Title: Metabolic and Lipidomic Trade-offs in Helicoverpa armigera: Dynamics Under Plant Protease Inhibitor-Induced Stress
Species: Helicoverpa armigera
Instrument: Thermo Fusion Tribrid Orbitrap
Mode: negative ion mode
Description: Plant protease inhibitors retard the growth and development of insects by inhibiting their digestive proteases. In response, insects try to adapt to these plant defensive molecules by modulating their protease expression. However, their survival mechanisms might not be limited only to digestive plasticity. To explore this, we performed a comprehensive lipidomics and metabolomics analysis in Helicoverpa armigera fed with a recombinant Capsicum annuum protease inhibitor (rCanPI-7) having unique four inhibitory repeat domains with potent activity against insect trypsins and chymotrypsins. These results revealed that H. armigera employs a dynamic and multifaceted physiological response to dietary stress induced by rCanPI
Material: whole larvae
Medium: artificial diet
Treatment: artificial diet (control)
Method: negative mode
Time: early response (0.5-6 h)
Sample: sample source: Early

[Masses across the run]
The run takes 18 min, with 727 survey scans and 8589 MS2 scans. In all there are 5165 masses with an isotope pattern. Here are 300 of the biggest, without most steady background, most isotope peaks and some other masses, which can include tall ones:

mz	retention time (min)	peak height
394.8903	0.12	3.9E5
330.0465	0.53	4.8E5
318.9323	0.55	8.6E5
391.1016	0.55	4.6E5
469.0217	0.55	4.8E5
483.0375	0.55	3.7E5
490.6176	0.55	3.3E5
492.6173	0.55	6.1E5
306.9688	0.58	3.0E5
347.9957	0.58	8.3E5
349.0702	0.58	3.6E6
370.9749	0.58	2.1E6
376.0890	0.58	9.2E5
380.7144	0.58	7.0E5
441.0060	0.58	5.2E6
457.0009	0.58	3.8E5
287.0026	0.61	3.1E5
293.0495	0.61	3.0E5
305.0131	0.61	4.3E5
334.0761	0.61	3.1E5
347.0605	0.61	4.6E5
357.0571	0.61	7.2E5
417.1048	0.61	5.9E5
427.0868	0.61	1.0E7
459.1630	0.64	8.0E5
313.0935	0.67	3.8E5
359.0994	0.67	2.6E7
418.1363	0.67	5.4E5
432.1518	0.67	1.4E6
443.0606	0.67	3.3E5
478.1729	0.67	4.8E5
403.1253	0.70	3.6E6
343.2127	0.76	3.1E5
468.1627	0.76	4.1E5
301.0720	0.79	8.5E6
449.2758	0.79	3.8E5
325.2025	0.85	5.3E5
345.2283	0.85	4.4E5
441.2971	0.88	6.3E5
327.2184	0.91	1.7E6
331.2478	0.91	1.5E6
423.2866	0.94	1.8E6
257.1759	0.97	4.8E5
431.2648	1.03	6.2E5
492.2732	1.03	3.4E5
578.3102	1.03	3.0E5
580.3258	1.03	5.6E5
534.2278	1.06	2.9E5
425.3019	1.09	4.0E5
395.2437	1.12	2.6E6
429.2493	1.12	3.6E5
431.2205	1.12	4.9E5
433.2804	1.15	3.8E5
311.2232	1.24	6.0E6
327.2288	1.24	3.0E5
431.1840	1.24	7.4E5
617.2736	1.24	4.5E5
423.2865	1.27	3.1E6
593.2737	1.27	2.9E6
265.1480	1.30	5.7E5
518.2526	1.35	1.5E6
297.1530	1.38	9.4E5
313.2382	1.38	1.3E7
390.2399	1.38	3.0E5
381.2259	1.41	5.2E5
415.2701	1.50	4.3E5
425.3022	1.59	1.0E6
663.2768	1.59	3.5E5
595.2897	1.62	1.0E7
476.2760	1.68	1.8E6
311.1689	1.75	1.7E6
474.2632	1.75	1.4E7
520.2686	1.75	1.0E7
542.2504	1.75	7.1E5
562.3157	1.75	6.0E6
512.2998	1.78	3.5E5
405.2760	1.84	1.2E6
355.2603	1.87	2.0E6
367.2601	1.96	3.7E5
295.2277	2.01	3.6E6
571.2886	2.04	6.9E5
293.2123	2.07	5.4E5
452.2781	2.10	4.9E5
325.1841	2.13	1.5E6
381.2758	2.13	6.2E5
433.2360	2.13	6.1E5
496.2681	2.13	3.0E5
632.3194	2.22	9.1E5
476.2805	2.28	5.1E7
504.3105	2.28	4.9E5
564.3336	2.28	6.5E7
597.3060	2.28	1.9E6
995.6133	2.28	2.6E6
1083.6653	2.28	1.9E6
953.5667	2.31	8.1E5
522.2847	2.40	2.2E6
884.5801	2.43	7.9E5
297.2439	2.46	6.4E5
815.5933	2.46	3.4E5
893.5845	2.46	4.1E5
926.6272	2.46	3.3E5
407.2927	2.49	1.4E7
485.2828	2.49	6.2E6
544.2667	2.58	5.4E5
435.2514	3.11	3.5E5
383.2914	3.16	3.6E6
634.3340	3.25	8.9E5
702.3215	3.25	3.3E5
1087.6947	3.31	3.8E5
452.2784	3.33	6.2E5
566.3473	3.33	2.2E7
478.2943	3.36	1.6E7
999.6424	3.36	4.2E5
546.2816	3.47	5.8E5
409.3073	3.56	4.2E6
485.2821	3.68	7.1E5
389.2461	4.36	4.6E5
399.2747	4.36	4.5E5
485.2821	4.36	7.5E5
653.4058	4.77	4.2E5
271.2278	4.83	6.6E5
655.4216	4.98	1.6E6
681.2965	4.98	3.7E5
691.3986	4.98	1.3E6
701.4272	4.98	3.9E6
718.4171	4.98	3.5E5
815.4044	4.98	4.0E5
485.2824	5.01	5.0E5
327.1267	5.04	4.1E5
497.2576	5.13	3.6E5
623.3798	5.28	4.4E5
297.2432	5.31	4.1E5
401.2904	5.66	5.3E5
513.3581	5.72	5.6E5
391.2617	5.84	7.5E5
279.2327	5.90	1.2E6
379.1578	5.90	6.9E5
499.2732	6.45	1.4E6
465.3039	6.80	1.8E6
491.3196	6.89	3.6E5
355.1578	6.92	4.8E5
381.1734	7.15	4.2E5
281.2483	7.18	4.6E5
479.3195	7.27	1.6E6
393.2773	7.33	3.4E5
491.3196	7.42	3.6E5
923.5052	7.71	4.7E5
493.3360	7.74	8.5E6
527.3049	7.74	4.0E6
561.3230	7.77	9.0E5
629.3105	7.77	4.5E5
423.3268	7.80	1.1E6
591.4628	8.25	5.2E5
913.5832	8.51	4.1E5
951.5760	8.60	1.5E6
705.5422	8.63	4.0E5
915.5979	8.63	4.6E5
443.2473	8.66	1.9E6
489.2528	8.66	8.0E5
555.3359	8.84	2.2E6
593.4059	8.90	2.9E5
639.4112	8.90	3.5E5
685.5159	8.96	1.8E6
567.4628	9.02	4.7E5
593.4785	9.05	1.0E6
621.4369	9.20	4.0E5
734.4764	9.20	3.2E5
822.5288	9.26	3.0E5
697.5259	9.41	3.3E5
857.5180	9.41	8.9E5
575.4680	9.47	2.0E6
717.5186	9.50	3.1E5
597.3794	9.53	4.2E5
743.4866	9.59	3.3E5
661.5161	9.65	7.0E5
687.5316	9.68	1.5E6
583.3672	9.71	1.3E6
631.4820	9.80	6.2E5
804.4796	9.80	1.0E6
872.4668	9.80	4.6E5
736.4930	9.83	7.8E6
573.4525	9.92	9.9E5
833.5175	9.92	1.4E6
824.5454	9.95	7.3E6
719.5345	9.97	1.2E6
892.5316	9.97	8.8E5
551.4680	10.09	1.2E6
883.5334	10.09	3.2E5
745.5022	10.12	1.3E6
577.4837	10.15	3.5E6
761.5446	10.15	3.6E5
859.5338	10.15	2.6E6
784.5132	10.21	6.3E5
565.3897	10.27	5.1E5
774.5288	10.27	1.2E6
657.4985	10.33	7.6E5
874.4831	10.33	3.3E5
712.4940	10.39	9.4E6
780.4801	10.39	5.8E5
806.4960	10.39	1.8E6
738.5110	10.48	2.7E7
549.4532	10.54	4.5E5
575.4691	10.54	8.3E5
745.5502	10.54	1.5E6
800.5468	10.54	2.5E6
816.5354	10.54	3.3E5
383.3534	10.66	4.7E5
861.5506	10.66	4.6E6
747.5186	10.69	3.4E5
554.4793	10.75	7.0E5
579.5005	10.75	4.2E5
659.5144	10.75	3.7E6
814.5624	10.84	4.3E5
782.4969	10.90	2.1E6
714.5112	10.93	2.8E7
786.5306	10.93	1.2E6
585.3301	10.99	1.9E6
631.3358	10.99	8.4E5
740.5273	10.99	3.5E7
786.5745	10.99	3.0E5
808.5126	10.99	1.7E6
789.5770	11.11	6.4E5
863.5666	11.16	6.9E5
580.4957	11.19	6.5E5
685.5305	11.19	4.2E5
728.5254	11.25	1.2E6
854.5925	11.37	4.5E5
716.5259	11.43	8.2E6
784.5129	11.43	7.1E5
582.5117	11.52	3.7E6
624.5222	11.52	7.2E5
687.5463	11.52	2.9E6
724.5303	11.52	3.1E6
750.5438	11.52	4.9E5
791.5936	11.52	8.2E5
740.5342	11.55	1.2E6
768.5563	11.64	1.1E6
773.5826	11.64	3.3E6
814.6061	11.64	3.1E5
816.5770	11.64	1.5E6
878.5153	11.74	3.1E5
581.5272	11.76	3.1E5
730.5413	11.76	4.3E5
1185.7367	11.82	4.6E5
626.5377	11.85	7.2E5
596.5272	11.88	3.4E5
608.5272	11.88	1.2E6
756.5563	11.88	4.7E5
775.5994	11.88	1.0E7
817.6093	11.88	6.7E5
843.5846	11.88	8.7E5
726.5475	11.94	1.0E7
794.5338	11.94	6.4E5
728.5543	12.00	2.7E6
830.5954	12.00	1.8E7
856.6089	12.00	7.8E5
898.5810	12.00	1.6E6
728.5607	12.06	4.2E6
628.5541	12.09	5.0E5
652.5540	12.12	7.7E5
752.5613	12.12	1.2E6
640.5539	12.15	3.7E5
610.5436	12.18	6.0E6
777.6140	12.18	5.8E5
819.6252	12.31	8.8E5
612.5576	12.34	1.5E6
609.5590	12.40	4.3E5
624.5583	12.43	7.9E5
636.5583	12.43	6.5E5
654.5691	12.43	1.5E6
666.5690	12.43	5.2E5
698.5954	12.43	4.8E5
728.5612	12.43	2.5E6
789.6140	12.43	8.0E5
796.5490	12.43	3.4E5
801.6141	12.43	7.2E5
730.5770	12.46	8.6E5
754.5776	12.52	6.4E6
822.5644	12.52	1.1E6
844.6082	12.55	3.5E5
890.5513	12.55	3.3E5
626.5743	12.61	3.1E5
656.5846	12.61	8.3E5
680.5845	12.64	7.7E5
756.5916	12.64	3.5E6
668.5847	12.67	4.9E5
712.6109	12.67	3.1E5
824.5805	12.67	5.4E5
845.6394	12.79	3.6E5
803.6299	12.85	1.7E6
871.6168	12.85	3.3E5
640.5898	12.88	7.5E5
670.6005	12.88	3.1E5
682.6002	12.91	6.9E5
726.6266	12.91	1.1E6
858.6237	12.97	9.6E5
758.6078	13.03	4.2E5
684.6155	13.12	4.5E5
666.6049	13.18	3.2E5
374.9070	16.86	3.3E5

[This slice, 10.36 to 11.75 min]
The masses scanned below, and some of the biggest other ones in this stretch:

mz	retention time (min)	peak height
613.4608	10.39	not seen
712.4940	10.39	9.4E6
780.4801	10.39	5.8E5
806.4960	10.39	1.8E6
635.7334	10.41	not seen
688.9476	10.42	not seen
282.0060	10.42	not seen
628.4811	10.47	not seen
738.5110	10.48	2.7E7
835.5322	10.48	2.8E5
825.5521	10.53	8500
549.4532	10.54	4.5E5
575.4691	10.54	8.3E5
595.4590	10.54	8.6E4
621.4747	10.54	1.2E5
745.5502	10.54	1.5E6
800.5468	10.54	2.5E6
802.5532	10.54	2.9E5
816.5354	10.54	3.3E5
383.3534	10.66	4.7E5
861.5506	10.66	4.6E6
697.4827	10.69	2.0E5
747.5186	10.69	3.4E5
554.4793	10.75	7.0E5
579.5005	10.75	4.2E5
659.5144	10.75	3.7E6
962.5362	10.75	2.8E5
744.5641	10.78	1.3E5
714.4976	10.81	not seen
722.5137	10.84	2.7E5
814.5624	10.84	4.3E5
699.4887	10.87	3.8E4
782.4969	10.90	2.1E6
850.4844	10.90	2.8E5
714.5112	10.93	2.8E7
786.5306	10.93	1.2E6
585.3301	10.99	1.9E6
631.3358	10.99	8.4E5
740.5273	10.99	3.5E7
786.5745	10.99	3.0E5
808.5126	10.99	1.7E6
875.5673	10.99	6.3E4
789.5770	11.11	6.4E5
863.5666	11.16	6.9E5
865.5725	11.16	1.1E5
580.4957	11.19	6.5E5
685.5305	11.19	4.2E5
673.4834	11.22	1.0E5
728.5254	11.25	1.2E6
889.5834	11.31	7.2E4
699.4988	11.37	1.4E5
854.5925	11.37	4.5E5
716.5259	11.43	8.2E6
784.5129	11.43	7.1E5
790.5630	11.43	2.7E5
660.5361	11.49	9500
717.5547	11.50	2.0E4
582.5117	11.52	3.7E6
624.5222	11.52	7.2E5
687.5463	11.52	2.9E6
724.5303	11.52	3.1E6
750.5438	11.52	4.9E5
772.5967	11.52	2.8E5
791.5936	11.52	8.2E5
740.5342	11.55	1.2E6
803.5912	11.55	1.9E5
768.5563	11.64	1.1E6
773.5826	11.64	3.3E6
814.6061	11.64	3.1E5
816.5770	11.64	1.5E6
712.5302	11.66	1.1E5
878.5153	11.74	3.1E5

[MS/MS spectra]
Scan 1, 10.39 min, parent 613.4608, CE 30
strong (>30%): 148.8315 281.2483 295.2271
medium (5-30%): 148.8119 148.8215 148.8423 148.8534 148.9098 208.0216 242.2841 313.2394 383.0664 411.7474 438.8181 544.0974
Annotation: Likely formula C36H66O5 ([M+Cl]-, ion C36H66ClO5-). This ion alone may not settle the call.
Fragment ions: 281.2483 = C18H33O2- | 295.2271 = C18H31O3- | 313.2394 = C18H33O4-

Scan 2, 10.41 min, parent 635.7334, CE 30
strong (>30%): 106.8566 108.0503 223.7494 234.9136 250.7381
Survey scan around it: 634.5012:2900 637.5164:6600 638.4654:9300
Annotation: Likely inorganic or metal-containing ion.

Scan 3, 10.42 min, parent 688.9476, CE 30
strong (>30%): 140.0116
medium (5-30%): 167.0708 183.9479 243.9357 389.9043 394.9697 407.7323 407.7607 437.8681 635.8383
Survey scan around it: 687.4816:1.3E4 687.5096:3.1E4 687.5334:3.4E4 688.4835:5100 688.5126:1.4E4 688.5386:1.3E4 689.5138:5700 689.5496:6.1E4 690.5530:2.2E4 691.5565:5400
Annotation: Likely inorganic or metal-containing ion.

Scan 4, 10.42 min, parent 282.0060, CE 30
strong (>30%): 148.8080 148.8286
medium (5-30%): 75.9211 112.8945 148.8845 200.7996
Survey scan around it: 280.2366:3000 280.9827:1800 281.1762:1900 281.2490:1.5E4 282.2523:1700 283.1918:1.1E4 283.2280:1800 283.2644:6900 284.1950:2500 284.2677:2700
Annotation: Likely inorganic or metal-containing ion.

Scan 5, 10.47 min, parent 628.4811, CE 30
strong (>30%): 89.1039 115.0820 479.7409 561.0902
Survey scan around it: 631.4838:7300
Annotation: Ion formula probably C35H66NO8-. This ion alone may not settle the call. Much of the strong signal is not assigned to this ion.

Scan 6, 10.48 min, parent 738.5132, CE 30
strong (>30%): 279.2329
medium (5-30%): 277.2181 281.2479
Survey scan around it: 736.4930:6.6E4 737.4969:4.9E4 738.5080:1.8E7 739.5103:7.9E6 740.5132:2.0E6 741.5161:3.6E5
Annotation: Likely formula C41H74NO8P ([M-H]-, ion C41H73NO8P-). Likely class: Glycerophospholipids.
Fragment ions: 277.2181 = C18H29O2- | 279.2329 = C18H31O2- | 281.2479 = C18H33O2-

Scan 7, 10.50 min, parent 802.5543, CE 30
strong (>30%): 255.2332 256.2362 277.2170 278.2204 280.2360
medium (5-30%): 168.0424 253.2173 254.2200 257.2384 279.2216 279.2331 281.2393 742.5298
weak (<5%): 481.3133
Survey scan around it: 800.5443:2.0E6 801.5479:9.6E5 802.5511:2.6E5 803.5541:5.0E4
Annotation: Ion formula probably C43H79NO10P-. What was isolated is the M+2 isotope of that ion.

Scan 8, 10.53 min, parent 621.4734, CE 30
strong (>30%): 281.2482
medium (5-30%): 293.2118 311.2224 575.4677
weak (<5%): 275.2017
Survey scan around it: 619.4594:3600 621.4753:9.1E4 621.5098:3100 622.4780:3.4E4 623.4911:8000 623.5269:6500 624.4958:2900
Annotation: Ion formula probably C37H65O7-.
Fragment ions: 275.2017 = C18H27O2- | 281.2482 = C18H33O2- | 293.2118 = C18H29O3- | 311.2224 = C18H31O4- | 575.4677 = C36H63O5- (CH2O2 lost)

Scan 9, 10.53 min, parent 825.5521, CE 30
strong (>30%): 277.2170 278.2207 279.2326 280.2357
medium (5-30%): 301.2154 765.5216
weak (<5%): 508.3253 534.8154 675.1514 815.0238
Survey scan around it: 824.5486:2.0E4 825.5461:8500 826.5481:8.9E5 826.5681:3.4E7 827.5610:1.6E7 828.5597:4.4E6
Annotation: A weak lead: PC 36:5, C44H78NO8P, [M+HCOO]-. What was isolated is the M+1 isotope of that ion. The spectrum may be mixed.

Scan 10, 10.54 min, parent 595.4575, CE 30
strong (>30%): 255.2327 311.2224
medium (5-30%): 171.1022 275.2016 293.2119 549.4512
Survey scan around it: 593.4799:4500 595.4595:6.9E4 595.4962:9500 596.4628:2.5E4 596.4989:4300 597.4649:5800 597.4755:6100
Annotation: Ion formula probably C35H63O7-.
Fragment ions: 171.1022 = C9H15O3- | 255.2327 = C16H31O2- | 275.2016 = C18H27O2- | 293.2119 = C18H29O3- | 311.2224 = C18H31O4- | 549.4512 = C34H61O5- (CH2O2 lost)

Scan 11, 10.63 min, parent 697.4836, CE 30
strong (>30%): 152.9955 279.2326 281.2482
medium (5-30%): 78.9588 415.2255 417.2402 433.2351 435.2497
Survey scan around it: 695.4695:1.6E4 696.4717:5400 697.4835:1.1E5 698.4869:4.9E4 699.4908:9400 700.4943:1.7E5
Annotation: Level 3: PA 18:1_18:2 | C39H71O8P | [M-H]-.
Fragment ions: 78.9588 = O3P- | 152.9955 = C3H6O5P- | 279.2326 = C18H31O2- | 281.2482 = C18H33O2- | 415.2255 = C21H36O6P- | 417.2402 = C21H38O6P- | 433.2351 = C21H38O7P- | 435.2497 = C21H40O7P-

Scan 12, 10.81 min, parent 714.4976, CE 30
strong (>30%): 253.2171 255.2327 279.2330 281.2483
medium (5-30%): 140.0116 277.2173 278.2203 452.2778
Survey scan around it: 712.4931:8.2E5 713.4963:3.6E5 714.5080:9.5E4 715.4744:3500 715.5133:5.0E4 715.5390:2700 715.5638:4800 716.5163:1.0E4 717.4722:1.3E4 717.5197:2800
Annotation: Probably PE 34:3, C39H72NO8P, as [M-H]-. What was isolated is the M+2 isotope of that ion.

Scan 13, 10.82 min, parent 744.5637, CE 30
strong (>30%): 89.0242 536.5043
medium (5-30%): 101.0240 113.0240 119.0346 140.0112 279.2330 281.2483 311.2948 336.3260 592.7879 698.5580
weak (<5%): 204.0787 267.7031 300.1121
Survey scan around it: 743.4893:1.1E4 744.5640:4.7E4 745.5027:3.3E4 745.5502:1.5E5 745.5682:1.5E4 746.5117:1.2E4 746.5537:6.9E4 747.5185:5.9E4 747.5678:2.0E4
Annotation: Ion formula C41H78NO10-; adduct and structure open.
Fragment ions: 89.0242 = C3H5O3- | 101.0240 = C4H5O3- | 113.0240 = C5H5O3- | 119.0346 = C4H7O4- | 279.2330 = C18H31O2- | 281.2483 = C18H33O2- | 311.2948 = C20H39O2- | 336.3260 = C22H42NO- | 536.5043 = C34H66NO3- | 698.5580 = C40H76NO8- (CH2O2 lost)

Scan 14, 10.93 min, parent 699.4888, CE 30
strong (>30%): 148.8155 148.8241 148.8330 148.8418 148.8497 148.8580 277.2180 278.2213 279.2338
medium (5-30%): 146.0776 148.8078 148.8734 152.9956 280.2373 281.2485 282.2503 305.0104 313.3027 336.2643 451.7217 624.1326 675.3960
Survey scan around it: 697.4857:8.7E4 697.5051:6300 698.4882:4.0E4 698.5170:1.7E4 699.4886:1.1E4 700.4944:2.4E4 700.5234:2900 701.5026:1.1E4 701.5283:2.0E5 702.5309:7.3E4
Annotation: Ion formula probably C39H70O8P-. What was isolated is the M+2 isotope of that ion.

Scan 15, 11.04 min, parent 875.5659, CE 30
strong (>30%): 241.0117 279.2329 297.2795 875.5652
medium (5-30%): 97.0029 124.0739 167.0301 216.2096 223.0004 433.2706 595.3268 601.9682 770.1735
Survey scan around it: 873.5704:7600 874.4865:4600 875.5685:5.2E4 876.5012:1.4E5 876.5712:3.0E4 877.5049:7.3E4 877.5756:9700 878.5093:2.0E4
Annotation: Lipid: PI 18:2_19:0 (C46H85O13P, [M-H]-).
Fragment ions: 223.0004 = C6H8O7P- | 241.0117 = C6H10O8P- | 279.2329 = C18H31O2- | 297.2795 = C19H37O2- | 433.2706 = C22H42O6P- | 595.3268 = C28H52O11P- | 875.5652 = C46H84O13P- precursor

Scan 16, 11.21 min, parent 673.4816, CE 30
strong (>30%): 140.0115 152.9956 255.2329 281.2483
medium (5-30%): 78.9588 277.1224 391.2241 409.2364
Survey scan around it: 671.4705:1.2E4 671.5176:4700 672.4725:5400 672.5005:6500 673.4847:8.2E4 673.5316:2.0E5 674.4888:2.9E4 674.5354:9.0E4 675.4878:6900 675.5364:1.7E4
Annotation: Likely formula C37H71O8P ([M-H]-, ion C37H70O8P-). Likely class: Glycerophospholipids.
Fragment ions: 78.9588 = O3P- | 140.0115 = C6H4O4-• | 152.9956 = C3H6O5P- | 255.2329 = C16H31O2- | 277.1224 = C19H17O2- | 281.2483 = C18H33O2- | 391.2241 = C19H36O6P- | 409.2364 = C19H38O7P-

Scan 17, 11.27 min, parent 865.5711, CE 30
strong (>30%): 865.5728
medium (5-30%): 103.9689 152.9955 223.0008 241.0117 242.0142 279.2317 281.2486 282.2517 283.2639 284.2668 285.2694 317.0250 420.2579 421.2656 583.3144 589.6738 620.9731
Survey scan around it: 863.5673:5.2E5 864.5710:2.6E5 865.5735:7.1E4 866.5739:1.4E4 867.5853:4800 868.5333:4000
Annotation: Probably PI 36:1, C45H85O13P, as [M-H]-. What was isolated is the M+2 isotope of that ion.

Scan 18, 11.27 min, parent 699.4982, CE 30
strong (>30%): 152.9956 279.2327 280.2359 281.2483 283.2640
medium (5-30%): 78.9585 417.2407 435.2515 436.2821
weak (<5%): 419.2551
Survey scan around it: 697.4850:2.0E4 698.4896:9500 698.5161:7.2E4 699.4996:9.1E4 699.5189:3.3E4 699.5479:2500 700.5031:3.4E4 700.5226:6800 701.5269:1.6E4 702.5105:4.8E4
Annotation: Level 3: PA 36:2 | C39H73O8P | [M-H]-.
Fragment ions: 78.9585 = O3P- | 152.9956 = C3H6O5P- | 279.2327 = C18H31O2- | 281.2483 = C18H33O2- | 283.2640 = C18H35O2- | 417.2407 = C21H38O6P- | 419.2551 = C21H40O6P- | 435.2515 = C21H40O7P-

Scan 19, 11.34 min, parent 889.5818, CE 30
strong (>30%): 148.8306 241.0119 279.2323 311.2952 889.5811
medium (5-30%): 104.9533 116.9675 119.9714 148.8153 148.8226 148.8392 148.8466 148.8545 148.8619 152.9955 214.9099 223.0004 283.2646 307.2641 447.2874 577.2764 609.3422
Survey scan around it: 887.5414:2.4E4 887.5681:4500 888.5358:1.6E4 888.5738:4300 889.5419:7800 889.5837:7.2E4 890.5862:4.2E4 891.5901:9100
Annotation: PI 38:2, C47H87O13P, [M-H]-; phosphatidylinositol by its class-specific fragments. Only the total of carbons and double bonds is known.
Fragment ions: 152.9955 = C3H6O5P- | 223.0004 = C6H8O7P- | 241.0119 = C6H10O8P- | 279.2323 = C18H31O2- | 283.2646 = C18H35O2- | 307.2641 = C20H35O2- | 311.2952 = C20H39O2- | 447.2874 = C23H44O6P- | 577.2764 = C27H46O11P- | 609.3422 = C29H54O11P- | 889.5811 = C47H86O13P- precursor

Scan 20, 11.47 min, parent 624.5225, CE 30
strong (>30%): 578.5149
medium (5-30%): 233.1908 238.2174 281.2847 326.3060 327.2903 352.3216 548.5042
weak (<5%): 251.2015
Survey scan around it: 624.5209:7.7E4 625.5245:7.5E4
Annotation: Mass differences fit CH2O2 to 578.5149. No formula scored well. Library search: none.

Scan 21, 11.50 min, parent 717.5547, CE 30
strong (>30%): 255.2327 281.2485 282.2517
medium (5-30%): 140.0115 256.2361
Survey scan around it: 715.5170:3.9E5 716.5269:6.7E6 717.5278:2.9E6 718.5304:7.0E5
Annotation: Ion formula probably C39H78N2O7P-. The spectrum may be mixed.
Fragment ions: 140.0115 = C2H7NO4P- | 255.2327 = C16H31O2- | 281.2485 = C18H33O2-

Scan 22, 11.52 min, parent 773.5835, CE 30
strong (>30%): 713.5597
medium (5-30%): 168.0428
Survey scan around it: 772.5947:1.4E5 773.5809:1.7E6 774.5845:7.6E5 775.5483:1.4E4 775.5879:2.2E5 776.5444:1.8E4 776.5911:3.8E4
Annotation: Likely formula C41H81N2O6P ([M+HCOO]-, ion C42H82N2O8P-).
Fragment ions: 168.0428 = C4H11NO4P- | 713.5597 = C40H78N2O6P- (C2H4O2 lost)

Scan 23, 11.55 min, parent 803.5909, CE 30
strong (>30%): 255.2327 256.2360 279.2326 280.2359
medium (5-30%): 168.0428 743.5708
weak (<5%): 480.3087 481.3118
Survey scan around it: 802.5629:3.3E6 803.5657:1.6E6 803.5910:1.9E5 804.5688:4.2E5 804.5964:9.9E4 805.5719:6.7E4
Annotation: Ion formula probably C43H84N2O9P-. The spectrum may be mixed.
Fragment ions: 168.0428 = C4H11NO4P- | 255.2327 = C16H31O2- | 279.2326 = C18H31O2- | 480.3087 = C23H47NO7P- | 743.5708 = C41H80N2O7P- (C2H4O2 lost)

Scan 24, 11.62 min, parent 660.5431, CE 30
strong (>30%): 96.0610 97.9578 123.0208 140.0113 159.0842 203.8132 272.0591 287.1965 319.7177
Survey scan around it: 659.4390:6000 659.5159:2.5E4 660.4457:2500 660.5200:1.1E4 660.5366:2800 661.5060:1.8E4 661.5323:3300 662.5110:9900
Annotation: Ion formula probably C37H74NO8-. This ion alone may not settle the call. Much of the strong signal is not assigned to this ion. The spectrum may be mixed.

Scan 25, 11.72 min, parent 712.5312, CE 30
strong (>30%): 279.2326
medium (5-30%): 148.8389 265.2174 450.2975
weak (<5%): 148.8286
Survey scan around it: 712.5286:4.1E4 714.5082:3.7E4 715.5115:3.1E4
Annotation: Likely formula C40H76NO7P ([M-H]-, ion C40H75NO7P-). Likely class: Glycerophospholipids.
Fragment ions: 265.2174 = C17H29O2- | 279.2326 = C18H31O2- | 450.2975 = C22H45NO6P-

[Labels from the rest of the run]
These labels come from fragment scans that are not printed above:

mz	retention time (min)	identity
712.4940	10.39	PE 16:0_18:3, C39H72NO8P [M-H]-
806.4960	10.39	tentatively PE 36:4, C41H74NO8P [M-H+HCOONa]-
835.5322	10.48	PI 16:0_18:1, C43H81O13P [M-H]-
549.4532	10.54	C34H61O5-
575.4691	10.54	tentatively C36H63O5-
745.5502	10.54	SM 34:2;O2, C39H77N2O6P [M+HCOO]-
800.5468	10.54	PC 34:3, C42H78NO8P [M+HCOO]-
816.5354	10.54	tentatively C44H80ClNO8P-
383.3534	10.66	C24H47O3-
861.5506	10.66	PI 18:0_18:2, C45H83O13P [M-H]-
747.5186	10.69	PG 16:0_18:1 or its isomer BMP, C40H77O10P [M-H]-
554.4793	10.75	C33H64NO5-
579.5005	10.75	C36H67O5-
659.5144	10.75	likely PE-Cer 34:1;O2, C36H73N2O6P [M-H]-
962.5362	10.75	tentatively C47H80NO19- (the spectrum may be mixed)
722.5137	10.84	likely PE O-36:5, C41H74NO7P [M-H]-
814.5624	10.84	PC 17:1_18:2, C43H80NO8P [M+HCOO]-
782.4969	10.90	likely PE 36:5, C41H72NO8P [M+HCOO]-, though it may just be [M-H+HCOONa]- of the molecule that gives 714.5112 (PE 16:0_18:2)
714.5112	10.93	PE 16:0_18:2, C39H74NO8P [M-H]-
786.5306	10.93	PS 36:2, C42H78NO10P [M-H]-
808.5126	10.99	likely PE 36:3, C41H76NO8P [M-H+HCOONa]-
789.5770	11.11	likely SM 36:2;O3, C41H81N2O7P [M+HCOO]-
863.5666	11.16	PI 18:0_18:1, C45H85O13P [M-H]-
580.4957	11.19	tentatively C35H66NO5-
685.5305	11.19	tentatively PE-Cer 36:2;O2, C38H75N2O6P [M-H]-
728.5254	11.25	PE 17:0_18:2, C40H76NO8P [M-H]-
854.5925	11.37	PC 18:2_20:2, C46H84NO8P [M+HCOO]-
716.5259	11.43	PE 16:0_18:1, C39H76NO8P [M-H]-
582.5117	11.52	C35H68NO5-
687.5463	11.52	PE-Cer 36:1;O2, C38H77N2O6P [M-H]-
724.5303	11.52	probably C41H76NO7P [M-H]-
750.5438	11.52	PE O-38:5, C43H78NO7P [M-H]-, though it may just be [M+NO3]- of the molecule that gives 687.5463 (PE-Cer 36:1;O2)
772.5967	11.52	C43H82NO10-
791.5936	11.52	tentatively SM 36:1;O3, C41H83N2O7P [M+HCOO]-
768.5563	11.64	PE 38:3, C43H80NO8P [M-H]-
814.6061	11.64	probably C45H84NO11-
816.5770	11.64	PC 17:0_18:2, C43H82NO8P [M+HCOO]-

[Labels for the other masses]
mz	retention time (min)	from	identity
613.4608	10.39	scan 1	probably C36H66O5 [M+Cl]- (not in the survey scan, so doubtful)
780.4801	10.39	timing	probably [M-H+HCOONa]- of the molecule that gives 712.4940 (PE 16:0_18:3)
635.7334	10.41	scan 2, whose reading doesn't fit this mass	no label
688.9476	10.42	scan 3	probably an inorganic or metal-containing ion (not in the survey scan, so doubtful)
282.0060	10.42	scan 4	probably an inorganic or metal-containing ion (not in the survey scan, so doubtful)
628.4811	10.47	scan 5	tentatively C35H66NO8- (the spectrum may be mixed) (not in the survey scan, so doubtful)
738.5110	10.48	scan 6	probably C41H74NO8P [M-H]-
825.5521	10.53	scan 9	perhaps an isotope peak of C45H79NO10P-
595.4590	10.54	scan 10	tentatively C35H63O7-
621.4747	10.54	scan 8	tentatively C37H65O7-
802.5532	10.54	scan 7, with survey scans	probably an isotope peak of 800.5468
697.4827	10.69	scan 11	PA 18:1_18:2, C39H71O8P [M-H]-
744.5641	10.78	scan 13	C41H78NO10-
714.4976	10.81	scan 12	perhaps an isotope peak of C39H71NO8P- (not in the survey scan, so doubtful)
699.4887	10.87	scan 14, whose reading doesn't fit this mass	no label
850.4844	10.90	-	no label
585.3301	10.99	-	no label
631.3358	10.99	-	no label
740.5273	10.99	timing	probably [M-H]- of the molecule that gives 808.5126 (likely PE 36:3)
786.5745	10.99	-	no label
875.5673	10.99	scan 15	PI 18:2_19:0, C46H85O13P [M-H]-
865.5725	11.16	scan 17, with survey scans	probably an isotope peak of 863.5666
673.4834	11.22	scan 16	probably C37H71O8P [M-H]-
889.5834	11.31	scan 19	PI 38:2, C47H87O13P [M-H]-
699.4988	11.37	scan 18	PA 36:2, C39H73O8P [M-H]-
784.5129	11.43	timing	probably [M-H+HCOONa]- of the molecule that gives 716.5259 (PE 16:0_18:1)
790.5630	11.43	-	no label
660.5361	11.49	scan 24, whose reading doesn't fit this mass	no label
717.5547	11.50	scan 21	tentatively C39H78N2O7P- (the spectrum may be mixed)
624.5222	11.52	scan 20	no label
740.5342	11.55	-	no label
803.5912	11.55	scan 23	tentatively C43H84N2O9P- (the spectrum may be mixed)
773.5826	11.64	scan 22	probably C41H81N2O6P [M+HCOO]-
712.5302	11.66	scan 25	probably C40H76NO7P [M-H]-
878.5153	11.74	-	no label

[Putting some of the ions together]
- At 10.39 min, 2 masses probably come from one molecule, PE 16:0_18:3 (C39H72NO8P): 712.4940 [M-H]- and 780.4801 [M-H+HCOONa]-.
- At 10.99 min, 2 masses probably come from one molecule, likely PE 36:3 (C41H76NO8P): 808.5126 [M-H+HCOONa]- and 740.5273 [M-H]-.
- At 11.43 min, 2 masses probably come from one molecule, PE 16:0_18:1 (C39H76NO8P): 716.5259 [M-H]- and 784.5129 [M-H+HCOONa]-.